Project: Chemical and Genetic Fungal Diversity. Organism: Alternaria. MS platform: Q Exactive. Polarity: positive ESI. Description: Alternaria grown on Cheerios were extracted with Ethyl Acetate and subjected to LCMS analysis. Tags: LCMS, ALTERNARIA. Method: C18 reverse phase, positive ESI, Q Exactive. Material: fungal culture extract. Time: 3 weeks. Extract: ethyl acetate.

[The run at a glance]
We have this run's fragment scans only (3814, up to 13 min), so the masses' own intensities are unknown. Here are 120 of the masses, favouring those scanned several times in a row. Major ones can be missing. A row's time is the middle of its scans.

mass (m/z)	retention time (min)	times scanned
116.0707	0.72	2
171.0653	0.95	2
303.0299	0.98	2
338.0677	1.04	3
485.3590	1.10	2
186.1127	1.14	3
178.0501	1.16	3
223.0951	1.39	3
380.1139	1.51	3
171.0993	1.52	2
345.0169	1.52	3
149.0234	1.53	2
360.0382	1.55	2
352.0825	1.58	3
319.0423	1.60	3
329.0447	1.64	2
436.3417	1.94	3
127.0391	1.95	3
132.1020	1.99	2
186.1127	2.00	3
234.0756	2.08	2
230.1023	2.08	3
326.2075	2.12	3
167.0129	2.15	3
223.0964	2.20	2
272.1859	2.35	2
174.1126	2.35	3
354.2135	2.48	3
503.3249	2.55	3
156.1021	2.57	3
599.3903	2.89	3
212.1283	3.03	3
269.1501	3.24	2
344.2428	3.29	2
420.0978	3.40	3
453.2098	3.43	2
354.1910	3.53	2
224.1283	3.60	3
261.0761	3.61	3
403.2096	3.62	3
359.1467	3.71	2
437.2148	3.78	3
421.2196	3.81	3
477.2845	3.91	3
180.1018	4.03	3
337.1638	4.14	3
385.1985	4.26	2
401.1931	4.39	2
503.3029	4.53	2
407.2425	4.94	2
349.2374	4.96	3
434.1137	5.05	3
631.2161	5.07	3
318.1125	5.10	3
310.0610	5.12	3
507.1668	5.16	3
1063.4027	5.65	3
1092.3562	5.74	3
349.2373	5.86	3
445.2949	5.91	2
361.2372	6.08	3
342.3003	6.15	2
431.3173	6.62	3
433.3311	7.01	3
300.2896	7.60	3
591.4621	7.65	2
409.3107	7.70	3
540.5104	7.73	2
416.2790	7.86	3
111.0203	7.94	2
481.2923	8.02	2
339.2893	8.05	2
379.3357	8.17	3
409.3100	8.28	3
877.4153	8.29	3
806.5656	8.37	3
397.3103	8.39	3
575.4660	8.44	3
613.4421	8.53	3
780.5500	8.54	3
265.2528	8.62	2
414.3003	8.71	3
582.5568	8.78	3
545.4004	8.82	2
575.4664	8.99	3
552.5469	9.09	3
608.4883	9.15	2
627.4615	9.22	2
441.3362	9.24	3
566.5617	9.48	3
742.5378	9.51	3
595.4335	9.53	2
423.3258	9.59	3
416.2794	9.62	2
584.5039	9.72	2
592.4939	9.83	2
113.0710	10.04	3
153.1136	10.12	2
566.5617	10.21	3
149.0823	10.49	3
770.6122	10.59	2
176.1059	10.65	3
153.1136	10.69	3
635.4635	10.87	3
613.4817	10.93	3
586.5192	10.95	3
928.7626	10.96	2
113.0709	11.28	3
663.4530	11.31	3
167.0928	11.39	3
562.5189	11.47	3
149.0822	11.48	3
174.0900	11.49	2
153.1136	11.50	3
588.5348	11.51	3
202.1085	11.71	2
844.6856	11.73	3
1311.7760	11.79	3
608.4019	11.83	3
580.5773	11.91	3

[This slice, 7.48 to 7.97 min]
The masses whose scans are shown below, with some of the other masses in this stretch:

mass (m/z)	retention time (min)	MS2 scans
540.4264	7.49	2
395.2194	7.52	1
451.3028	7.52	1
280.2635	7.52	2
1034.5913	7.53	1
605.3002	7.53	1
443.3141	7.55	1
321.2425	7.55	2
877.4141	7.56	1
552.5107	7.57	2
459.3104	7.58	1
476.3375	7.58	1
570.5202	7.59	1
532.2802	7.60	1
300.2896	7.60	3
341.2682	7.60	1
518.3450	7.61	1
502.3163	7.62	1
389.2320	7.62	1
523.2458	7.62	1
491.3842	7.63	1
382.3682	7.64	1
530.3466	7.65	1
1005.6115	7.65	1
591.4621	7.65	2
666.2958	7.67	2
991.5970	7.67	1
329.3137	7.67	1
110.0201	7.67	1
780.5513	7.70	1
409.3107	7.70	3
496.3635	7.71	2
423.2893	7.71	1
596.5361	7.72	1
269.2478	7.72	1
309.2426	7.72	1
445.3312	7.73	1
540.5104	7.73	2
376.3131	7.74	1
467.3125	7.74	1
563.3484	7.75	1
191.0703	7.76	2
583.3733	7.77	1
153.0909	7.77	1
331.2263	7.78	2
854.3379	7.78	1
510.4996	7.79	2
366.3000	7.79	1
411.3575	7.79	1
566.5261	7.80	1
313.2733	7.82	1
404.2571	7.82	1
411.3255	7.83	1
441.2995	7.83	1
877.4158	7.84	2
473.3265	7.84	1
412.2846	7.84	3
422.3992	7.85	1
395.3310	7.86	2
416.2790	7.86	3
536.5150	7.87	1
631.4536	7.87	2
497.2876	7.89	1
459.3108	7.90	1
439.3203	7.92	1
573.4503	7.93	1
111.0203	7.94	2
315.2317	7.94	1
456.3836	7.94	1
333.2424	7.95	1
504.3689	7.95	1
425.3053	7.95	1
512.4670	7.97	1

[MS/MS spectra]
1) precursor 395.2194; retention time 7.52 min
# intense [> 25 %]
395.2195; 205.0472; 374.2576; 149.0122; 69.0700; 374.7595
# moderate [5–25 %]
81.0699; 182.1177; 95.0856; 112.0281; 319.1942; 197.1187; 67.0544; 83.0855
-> C23H32NaO4+; most likely C23H32O4 as [M+Na]+. No structure assigned. (p = 0.96).
Fragment ions:
  67.0544 = C5H7+
  69.0700 = C5H9+
  81.0699 = C6H9+
  83.0855 = C6H11+
  95.0856 = C7H11+
  205.0472 = C9H10NaO4+
  395.2195 = C23H32NaO4+ precursor

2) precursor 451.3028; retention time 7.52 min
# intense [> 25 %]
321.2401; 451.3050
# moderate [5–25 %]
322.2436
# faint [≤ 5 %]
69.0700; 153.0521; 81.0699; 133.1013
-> Tentative composition C24H44NaO6+. (p = 0.61).
Fragment ions:
  321.2401 = C18H34NaO3+
  451.3050 = C24H44NaO6+ precursor

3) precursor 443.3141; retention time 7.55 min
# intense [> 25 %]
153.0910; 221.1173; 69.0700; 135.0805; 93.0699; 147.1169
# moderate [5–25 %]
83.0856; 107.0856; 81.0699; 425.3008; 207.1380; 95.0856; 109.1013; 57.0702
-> C28H43O4+; most likely C28H42O4 as [M+H]+. No structure assigned. (p = 0.73).
Fragment ions:
  57.0702 = C4H9+
  69.0700 = C5H9+
  81.0699 = C6H9+
  83.0856 = C6H11+
  93.0699 = C7H9+
  95.0856 = C7H11+
  107.0856 = C8H11+
  109.1013 = C8H13+
  135.0805 = C9H11O+
  147.1169 = C11H15+
  153.0910 = C9H13O2+
  207.1380 = C13H19O2+
  221.1173 = C13H17O3+

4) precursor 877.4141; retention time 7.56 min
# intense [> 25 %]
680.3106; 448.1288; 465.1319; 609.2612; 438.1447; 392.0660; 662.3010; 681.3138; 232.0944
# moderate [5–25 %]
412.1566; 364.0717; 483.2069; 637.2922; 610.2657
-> No confident formula. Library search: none.

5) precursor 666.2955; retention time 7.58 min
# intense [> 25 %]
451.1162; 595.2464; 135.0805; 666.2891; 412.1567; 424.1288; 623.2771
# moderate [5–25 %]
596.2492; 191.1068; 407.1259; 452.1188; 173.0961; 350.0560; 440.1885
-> Small ions: 135.0805 C9H11O+. No confident formula. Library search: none.

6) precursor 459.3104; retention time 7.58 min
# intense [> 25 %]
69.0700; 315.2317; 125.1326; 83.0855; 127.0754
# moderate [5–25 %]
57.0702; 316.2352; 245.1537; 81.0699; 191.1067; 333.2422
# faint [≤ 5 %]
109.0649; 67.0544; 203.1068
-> [M+H]+ of C28H42O5; a weak lead is Chaxine B, CC(C)C(C)C=CC(C)C1CCC2C(=CC(=O)OC3(C)CCC(O)CC3=O)C(=O)CCC21C or something close to it. (p = 0.52).
Fragment ions:
  57.0702 = C4H9+
  69.0700 = C5H9+
  81.0699 = C6H9+
  83.0855 = C6H11+
  109.0649 = C7H9O+
  125.1326 = C9H17+
  127.0754 = C7H11O2+
  191.1067 = C12H15O2+
  245.1537 = C16H21O2+
  315.2317 = C21H31O2+
  333.2422 = C21H33O3+
Ranked candidates for C28H42O5 [M+H]+:
  Chaxine B, CC(C)C(C)C=CC(C)C1CCC2C(=CC(=O)OC3(C)CCC(O)CC3=O)C(=O)CCC21C 0.38
  CC(C)C(C)C=CC(C)C1CCC2C(=CC(=O)OC3CCC(C)(O)C(=O)C3)C(=O)CCC21C 0.22
  none of these 0.40

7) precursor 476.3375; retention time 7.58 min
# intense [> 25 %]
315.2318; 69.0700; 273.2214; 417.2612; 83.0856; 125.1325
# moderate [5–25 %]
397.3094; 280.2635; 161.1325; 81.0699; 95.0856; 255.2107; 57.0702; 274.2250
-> Elutes with scan 6, and together they fit one molecule, C28H42O5, as [M+H]+ there and [M+NH4]+ here. [M+NH4]+ of C28H42O5; a weak lead is Chaxine B, CC(C)C(C)C=CC(C)C1CCC2C(=CC(=O)OC3(C)CCC(O)CC3=O)C(=O)CCC21C or something close to it. (p = 0.50).
Fragment ions:
  57.0702 = C4H9+
  69.0700 = C5H9+
  81.0699 = C6H9+
  83.0856 = C6H11+
  95.0856 = C7H11+
  125.1325 = C9H17+
  161.1325 = C12H17+
  255.2107 = C19H27+
  273.2214 = C19H29O+
  280.2635 = C18H34NO+
  315.2318 = C21H31O2+
  397.3094 = C27H41O2+
Ranked candidates for C28H42O5 [M+NH4]+:
  Chaxine B, CC(C)C(C)C=CC(C)C1CCC2C(=CC(=O)OC3(C)CCC(O)CC3=O)C(=O)CCC21C 0.33
  CC(C)C(C)C=CC(C)C1CCC2C(=CC(=O)OC3CCC(C)(O)C(=O)C3)C(=O)CCC21C 0.14
  none of these 0.53

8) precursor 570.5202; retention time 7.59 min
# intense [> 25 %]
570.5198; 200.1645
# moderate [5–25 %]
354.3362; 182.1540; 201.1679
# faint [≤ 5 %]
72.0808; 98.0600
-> Ranked ion formulas (unconfirmed): C33H68N3O4+, score 0.27. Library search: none.

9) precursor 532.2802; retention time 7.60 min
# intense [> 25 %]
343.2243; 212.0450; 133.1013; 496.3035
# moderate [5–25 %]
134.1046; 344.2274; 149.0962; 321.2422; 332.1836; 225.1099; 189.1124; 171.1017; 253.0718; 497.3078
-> Tentative composition C28H44ClNNaO5+. (p = 0.65).
Fragment ions:
  133.1013 = C10H13+
  149.0962 = C10H13O+
  171.1017 = C9H15O3+
  189.1124 = C9H17O4+
  212.0450 = C8H12ClNNaO2+
  225.1099 = C10H18NaO4+
  321.2422 = C20H33O3+
  332.1836 = C17H27NNaO4+
  343.2243 = C20H32NaO3+
  496.3035 = C28H43NNaO5+

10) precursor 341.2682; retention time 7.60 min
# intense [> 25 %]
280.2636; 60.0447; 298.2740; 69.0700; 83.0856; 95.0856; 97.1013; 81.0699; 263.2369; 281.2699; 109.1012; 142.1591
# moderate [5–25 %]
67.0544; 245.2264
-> Ion formula C20H37O4+; adduct and structure open. This scan alone may not settle the call. (p = 0.96).
Fragment ions:
  67.0544 = C5H7+
  69.0700 = C5H9+
  81.0699 = C6H9+
  83.0856 = C6H11+
  95.0856 = C7H11+
  97.1013 = C7H13+
  109.1012 = C8H13+
  245.2264 = C18H29+
  263.2369 = C18H31O+

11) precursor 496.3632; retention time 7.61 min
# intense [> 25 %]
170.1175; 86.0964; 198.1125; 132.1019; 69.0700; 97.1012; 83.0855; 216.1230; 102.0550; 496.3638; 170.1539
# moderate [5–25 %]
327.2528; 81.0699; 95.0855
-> Tentative composition C28H50NO6+. (p = 0.81).
Fragment ions:
  69.0700 = C5H9+
  81.0699 = C6H9+
  83.0855 = C6H11+
  86.0964 = C5H12N+
  95.0855 = C7H11+
  97.1012 = C7H13+
  102.0550 = C4H8NO2+
  132.1019 = C6H14NO2+
  170.1175 = C9H16NO2+
  170.1539 = C10H20NO+
  198.1125 = C10H16NO3+
  216.1230 = C10H18NO4+
  327.2528 = C19H35O4+
  496.3638 = C28H50NO6+ precursor

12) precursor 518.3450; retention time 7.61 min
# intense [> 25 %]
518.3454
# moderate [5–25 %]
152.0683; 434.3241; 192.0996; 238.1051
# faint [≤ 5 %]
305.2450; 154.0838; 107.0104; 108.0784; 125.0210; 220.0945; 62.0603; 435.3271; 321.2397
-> C28H49NNaO6+; most likely C28H49NO6 as [M+Na]+. No structure assigned. (p = 0.86).
Fragment ions:
  62.0603 = C2H8NO+
  107.0104 = C4H4NaO2+
  108.0784 = C5H11NNa+
  125.0210 = C4H6NaO3+
  152.0683 = C6H11NNaO2+
  154.0838 = C6H13NNaO2+
  192.0996 = C9H15NNaO2+
  220.0945 = C10H15NNaO3+
  238.1051 = C10H17NNaO4+
  305.2450 = C18H34NaO2+
  321.2397 = C18H34NaO3+
  434.3241 = C24H45NNaO4+
  518.3454 = C28H49NNaO6+ precursor

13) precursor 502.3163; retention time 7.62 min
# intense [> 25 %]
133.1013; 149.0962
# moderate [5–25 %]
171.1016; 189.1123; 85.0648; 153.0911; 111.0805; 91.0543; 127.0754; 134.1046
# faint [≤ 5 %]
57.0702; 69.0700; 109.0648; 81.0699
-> C29H40O6, [M+NH4]+: CCCc1ccc(C2OC(C(O)CO)C3OC(c4ccc(CCC)cc4)OC(CCC)C3O2)cc1 or an isomer (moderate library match). (Benzenoids > Benzene and substituted derivatives).
Fragment ions:
  85.0648 = C5H9O+
  91.0543 = C7H7+
  109.0648 = C7H9O+
  133.1013 = C10H13+
  149.0962 = C10H13O+
  153.0911 = C9H13O2+
  171.1016 = C9H15O3+
  189.1123 = C9H17O4+

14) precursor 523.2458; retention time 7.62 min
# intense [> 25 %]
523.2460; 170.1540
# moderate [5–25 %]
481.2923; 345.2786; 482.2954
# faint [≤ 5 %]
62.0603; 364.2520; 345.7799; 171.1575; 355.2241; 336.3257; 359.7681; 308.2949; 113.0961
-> Appears at about the same time as scan 13, and together they fit one molecule, C29H40O6, as [M+NH4]+ there and [M+K]+ here. That would make the ion C29H40KO6+.

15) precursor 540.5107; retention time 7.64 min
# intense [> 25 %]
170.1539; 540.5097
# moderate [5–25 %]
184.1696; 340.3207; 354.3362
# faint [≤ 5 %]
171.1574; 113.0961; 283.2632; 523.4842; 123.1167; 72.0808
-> Tentative composition C32H66N3O3+. (p = 0.61).
Fragment ions:
  113.0961 = C7H13O+
  170.1539 = C10H20NO+
  184.1696 = C11H22NO+
  340.3207 = C21H42NO2+
  354.3362 = C22H44NO2+
  540.5097 = C32H66N3O3+ precursor

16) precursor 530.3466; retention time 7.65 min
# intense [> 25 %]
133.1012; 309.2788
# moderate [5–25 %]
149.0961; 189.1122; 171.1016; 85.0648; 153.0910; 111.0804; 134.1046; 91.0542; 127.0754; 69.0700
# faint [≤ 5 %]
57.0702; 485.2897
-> C31H48NO6+; most likely C31H44O6 as [M+NH4]+. No structure assigned. (p = 0.87). Class: Benzene and substituted derivatives.
Fragment ions:
  57.0702 = C4H9+
  69.0700 = C5H9+
  85.0648 = C5H9O+
  91.0542 = C7H7+
  111.0804 = C7H11O+
  127.0754 = C7H11O2+
  133.1012 = C10H13+
  149.0961 = C10H13O+
  153.0910 = C9H13O2+
  171.1016 = C9H15O3+
  189.1122 = C9H17O4+
  309.2788 = C20H37O2+
  485.2897 = C29H41O6+

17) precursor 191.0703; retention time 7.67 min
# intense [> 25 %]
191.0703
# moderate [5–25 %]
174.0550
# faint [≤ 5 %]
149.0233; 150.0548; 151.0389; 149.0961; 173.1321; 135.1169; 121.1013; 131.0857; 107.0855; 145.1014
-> Reads as calcium adduct ion (CaC5H15N2O3+). (p = 0.57)

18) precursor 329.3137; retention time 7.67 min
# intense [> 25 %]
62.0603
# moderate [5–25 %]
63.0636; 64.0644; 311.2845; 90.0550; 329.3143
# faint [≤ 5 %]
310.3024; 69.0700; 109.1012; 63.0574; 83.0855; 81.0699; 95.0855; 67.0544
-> Small ions: 90.0550 C3H8NO2+, 62.0603 C2H8NO+. No confident formula. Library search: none.

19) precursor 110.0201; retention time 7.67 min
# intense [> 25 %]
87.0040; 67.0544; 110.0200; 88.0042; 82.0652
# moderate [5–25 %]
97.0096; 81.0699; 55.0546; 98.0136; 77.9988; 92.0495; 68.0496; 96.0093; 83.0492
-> Reads as inorganic or metal-containing ion. This scan alone may not settle the call. (p = 0.89)

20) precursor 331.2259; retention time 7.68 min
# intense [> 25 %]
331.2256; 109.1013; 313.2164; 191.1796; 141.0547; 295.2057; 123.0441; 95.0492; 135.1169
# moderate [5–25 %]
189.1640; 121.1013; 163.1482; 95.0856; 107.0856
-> C21H31O3+; most likely C21H30O3 as [M+H]+. No structure assigned. (p = 0.89). Class: Prenol lipids.
Fragment ions:
  95.0492 = C6H7O+
  95.0856 = C7H11+
  107.0856 = C8H11+
  109.1013 = C8H13+
  121.1013 = C9H13+
  123.0441 = C7H7O2+
  135.1169 = C10H15+
  141.0547 = C7H9O3+
  163.1482 = C12H19+
  189.1640 = C14H21+
  191.1796 = C14H23+
  295.2057 = C21H27O+
  313.2164 = C21H29O2+
  331.2256 = C21H31O3+ precursor

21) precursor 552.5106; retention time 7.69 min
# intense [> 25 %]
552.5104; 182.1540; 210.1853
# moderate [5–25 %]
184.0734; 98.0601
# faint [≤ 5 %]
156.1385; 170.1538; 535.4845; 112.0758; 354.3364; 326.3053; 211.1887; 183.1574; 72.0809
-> Ranked ion formulas (unconfirmed): C33H66N3O3+, score 0.82. If right, neutral C33H65N3O3, [M+H]+. Assuming C33H66N3O3+: fragment formulas: 535.4845 C33H63N2O3+, 354.3364 C22H44NO2+, 326.3053 C20H40NO2+, 210.1853 C13H24NO+, 182.1540 C11H20NO+, 170.1538 C10H20NO+, 156.1385 C9H18NO+, 112.0758 C6H10NO+, 98.0601 C5H8NO+, 72.0809 C4H10N+. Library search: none.

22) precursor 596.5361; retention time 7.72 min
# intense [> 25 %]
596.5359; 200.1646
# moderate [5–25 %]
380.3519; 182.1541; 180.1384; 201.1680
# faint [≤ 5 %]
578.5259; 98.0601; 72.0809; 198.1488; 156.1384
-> Ranked ion formulas (unconfirmed): C35H70N3O4+, score 0.38. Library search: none.

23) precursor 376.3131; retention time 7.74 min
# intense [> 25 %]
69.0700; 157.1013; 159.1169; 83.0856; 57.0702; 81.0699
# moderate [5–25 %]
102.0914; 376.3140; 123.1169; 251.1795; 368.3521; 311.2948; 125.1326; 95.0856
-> Small ions: 159.1169 C12H15+, 157.1013 C12H13+, 125.1326 C9H17+, 123.1169 C9H15+, 102.0914 C5H12NO+, 95.0856 C7H11+, 83.0856 C6H11+, 81.0699 C6H9+, 69.0700 C5H9+, 57.0702 C4H9+. No confident formula. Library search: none.

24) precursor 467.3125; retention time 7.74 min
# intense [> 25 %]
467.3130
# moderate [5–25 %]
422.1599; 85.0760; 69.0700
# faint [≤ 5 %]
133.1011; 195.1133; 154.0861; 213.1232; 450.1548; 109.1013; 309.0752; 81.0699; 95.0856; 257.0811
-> Small ions: 154.0861 C8H12NO2+, 133.1011 C10H13+, 109.1013 C8H13+, 95.0856 C7H11+, 85.0760 C4H9N2+, 81.0699 C6H9+, 69.0700 C5H9+. No confident formula. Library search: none.

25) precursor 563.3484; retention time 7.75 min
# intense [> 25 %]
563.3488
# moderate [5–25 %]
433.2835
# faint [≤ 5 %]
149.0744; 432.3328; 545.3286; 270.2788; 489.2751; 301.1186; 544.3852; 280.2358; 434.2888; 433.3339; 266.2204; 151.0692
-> C29H52N2NaO5S+; most likely C29H52N2O5S as [M+Na]+. No structure assigned. (p = 0.82).
Fragment ions:
  149.0744 = C5H13N2OS+
  270.2788 = C17H36NO+
  489.2751 = C25H42N2NaO4S+
  563.3488 = C29H52N2NaO5S+ precursor
Ranked candidates for C29H52N2O5S [M+Na]+:
  CCCCCC=CCC=CCCCCCCCC(=O)SCCNC(=O)CCNC(=O)C(O)C(C)(C)CO (in silico) 0.22
  none of these 0.78

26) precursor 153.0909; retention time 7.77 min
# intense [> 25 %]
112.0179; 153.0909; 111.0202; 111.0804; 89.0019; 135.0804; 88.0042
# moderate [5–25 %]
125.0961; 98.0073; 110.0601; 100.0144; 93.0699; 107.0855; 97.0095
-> Tentative composition C9H13O2+. Much of the strong signal is not assigned to this ion.

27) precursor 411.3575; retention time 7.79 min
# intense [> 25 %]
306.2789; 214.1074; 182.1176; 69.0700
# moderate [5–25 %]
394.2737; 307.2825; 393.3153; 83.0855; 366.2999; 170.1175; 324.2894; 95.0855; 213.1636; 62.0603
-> Small ions: 170.1175 C9H16NO2+, 95.0855 C7H11+, 83.0855 C6H11+, 69.0700 C5H9+, 62.0603 C2H8NO+. No confident formula. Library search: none.

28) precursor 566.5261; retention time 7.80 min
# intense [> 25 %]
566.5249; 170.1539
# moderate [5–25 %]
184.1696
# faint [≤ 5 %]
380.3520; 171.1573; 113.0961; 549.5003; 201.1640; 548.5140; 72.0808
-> C34H68N3O3+; most likely C34H67N3O3 as [M+H]+. No structure assigned. (p = 0.86). Class: Fatty Acyls.
Fragment ions:
  113.0961 = C7H13O+
  170.1539 = C10H20NO+
  184.1696 = C11H22NO+
  380.3520 = C24H46NO2+
  566.5249 = C34H68N3O3+ precursor

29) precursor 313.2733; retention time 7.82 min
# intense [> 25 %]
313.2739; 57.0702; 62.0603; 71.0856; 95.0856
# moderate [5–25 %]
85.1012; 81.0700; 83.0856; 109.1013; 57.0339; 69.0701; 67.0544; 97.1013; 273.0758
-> Tentatively the lipid MG 16:0 (C19H38O4, [M+H-H2O]+). (p = 0.68).
Fragment ions:
  57.0339 = C3H5O+
  57.0702 = C4H9+
  67.0544 = C5H7+
  69.0701 = C5H9+
  71.0856 = C5H11+
  81.0700 = C6H9+
  83.0856 = C6H11+
  85.1012 = C6H13+
  95.0856 = C7H11+
  97.1013 = C7H13+
  109.1013 = C8H13+
  313.2739 = C19H37O3+ precursor

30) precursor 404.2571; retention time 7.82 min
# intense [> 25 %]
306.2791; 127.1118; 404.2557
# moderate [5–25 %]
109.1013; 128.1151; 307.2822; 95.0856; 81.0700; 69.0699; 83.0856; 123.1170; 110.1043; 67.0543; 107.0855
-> Losses from the precursor: H3PO4 to 306.2791. Small ions: 127.1118 C8H15O+, 123.1170 C9H15+, 109.1013 C8H13+, 107.0855 C8H11+, 95.0856 C7H11+, 83.0856 C6H11+, 81.0700 C6H9+, 69.0699 C5H9+, 67.0543 C5H7+. No confident formula. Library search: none.

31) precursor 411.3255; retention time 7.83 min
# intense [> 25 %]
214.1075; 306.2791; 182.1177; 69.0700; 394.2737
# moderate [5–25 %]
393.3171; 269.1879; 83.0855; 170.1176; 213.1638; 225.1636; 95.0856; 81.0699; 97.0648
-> Ion formula C28H43O2+; adduct and structure open. This scan alone may not settle the call. Much of the strong signal is not assigned to this ion.

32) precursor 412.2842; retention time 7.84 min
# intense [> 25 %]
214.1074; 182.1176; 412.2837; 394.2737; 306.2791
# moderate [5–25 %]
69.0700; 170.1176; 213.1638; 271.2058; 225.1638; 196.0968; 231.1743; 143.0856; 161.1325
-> Ion formula C26H38NO3+; adduct and structure open. (p = 0.99). Class: Prenol lipids.
Fragment ions:
  69.0700 = C5H9+
  143.0856 = C11H11+
  161.1325 = C12H17+
  170.1176 = C9H16NO2+
  182.1176 = C10H16NO2+
  196.0968 = C10H14NO3+
  213.1638 = C16H21+
  225.1638 = C17H21+
  231.1743 = C16H23O+
  271.2058 = C19H27O+
  394.2737 = C26H36NO2+
  412.2837 = C26H38NO3+ precursor

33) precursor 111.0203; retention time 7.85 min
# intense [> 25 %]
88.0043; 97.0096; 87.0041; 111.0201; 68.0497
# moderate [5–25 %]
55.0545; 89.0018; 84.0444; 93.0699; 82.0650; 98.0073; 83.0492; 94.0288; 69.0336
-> No confident formula. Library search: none.

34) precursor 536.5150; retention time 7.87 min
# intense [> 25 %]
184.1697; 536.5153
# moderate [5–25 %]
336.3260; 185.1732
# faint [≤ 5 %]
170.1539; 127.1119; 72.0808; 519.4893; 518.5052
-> C33H66N3O2+; most likely C33H65N3O2 as [M+H]+. No structure assigned. (p = 0.86). Class: Fatty Acyls.
Fragment ions:
  127.1119 = C8H15O+
  170.1539 = C10H20NO+
  184.1697 = C11H22NO+
  336.3260 = C22H42NO+
  536.5153 = C33H66N3O2+ precursor
Ranked candidates for C33H65N3O2 [M+H]+:
  CCCCCCCCC=CCCCCCCCC(=O)NCCCCNCCCNC(=O)CCCCCCC (in silico) 0.08
  CCCCCCCCC=CCCCCCCCC(=O)NCCCCN(CCCN)C(=O)CCCCCCC (in silico) 0.03
  none of these 0.89

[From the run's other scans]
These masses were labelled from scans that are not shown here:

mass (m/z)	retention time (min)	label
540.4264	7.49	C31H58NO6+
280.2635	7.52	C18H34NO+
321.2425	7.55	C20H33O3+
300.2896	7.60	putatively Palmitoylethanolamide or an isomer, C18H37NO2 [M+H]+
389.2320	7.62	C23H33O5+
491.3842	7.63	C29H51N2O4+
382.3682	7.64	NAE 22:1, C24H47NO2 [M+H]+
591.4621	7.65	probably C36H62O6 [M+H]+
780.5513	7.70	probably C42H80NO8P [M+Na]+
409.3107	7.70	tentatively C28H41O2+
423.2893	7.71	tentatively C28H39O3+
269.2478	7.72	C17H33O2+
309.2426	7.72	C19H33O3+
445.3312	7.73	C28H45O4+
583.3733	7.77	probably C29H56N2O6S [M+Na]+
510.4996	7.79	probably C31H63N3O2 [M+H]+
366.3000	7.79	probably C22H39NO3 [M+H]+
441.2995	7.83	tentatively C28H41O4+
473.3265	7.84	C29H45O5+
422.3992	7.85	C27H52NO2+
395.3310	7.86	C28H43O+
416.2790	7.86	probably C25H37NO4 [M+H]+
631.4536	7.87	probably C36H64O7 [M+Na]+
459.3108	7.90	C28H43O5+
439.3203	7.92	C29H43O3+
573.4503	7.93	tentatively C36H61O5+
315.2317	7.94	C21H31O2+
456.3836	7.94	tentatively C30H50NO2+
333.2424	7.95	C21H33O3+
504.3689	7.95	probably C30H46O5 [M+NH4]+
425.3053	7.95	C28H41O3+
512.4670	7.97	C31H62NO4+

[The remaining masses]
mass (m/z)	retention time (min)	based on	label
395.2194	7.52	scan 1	probably C23H32O4 [M+Na]+
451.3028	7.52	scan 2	tentatively C24H44NaO6+
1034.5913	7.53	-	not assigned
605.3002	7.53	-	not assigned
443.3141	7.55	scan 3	probably C28H42O4 [M+H]+
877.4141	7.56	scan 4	not assigned
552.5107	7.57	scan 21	not assigned
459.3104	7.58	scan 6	tentatively Chaxine B or an isomer, C28H42O5 [M+H]+
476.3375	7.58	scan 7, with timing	probably [M+NH4]+ of the molecule that gives 459.3104 (tentatively Chaxine B or an isomer)
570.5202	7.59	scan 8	not assigned
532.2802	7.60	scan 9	tentatively C28H44ClNNaO5+
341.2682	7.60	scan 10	probably C20H37O4+
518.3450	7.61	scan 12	probably C28H49NO6 [M+Na]+
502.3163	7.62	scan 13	tentatively CCCc1ccc(C2OC(C(O)CO)C3OC(c4ccc(CCC)cc4)OC(CCC)C3O2)cc1 or an isomer, C29H40O6 [M+NH4]+
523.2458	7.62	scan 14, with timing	probably [M+K]+ of the molecule that gives 502.3163 (C29H40O6)
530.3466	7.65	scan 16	probably C31H44O6 [M+NH4]+
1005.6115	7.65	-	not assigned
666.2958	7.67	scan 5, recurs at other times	not assigned (perhaps background, or a peak's tail)
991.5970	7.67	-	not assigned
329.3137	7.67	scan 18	not assigned
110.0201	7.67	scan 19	probably an inorganic or metal-containing ion
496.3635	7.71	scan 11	tentatively C28H50NO6+
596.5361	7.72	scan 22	not assigned
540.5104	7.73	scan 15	tentatively C32H66N3O3+
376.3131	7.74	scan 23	not assigned
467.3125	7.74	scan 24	not assigned
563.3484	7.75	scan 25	probably C29H52N2O5S [M+Na]+
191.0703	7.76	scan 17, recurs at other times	probably a calcium adduct ion (perhaps background, or a peak's tail)
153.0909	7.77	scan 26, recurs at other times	tentatively C9H13O2+ (the spectrum may be mixed) (perhaps background, or a peak's tail)
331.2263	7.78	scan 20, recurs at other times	probably C21H30O3 [M+H]+ (perhaps background, or a peak's tail)
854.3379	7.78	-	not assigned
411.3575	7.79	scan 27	not assigned
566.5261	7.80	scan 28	probably C34H67N3O3 [M+H]+
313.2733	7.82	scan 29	tentatively MG 16:0, C19H38O4 [M+H-H2O]+
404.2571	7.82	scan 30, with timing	probably [M+K]+ of the molecule that gives 366.3000 (C22H39NO3)
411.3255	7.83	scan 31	probably C28H43O2+ (the spectrum may be mixed)
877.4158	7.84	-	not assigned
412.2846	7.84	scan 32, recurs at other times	C26H38NO3+ (perhaps background, or a peak's tail)
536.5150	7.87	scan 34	probably C33H65N3O2 [M+H]+
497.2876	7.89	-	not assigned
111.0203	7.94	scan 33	not assigned

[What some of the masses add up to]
- At 7.58 min, 2 masses probably come from one molecule, tentatively Chaxine B or an isomer (C28H42O5): 459.3104 [M+H]+ and 476.3375 [M+NH4]+.
- At 7.62 min, 2 masses probably come from one molecule, tentatively CCCc1ccc(C2OC(C(O)CO)C3OC(c4ccc(CCC)cc4)OC(CCC)C3O2)cc1 or an isomer (C29H40O6): 502.3163 [M+NH4]+ and 523.2458 [M+K]+.
- At 7.79 min, 2 masses probably come from one molecule, C22H39NO3: 366.3000 [M+H]+ and 404.2571 [M+K]+.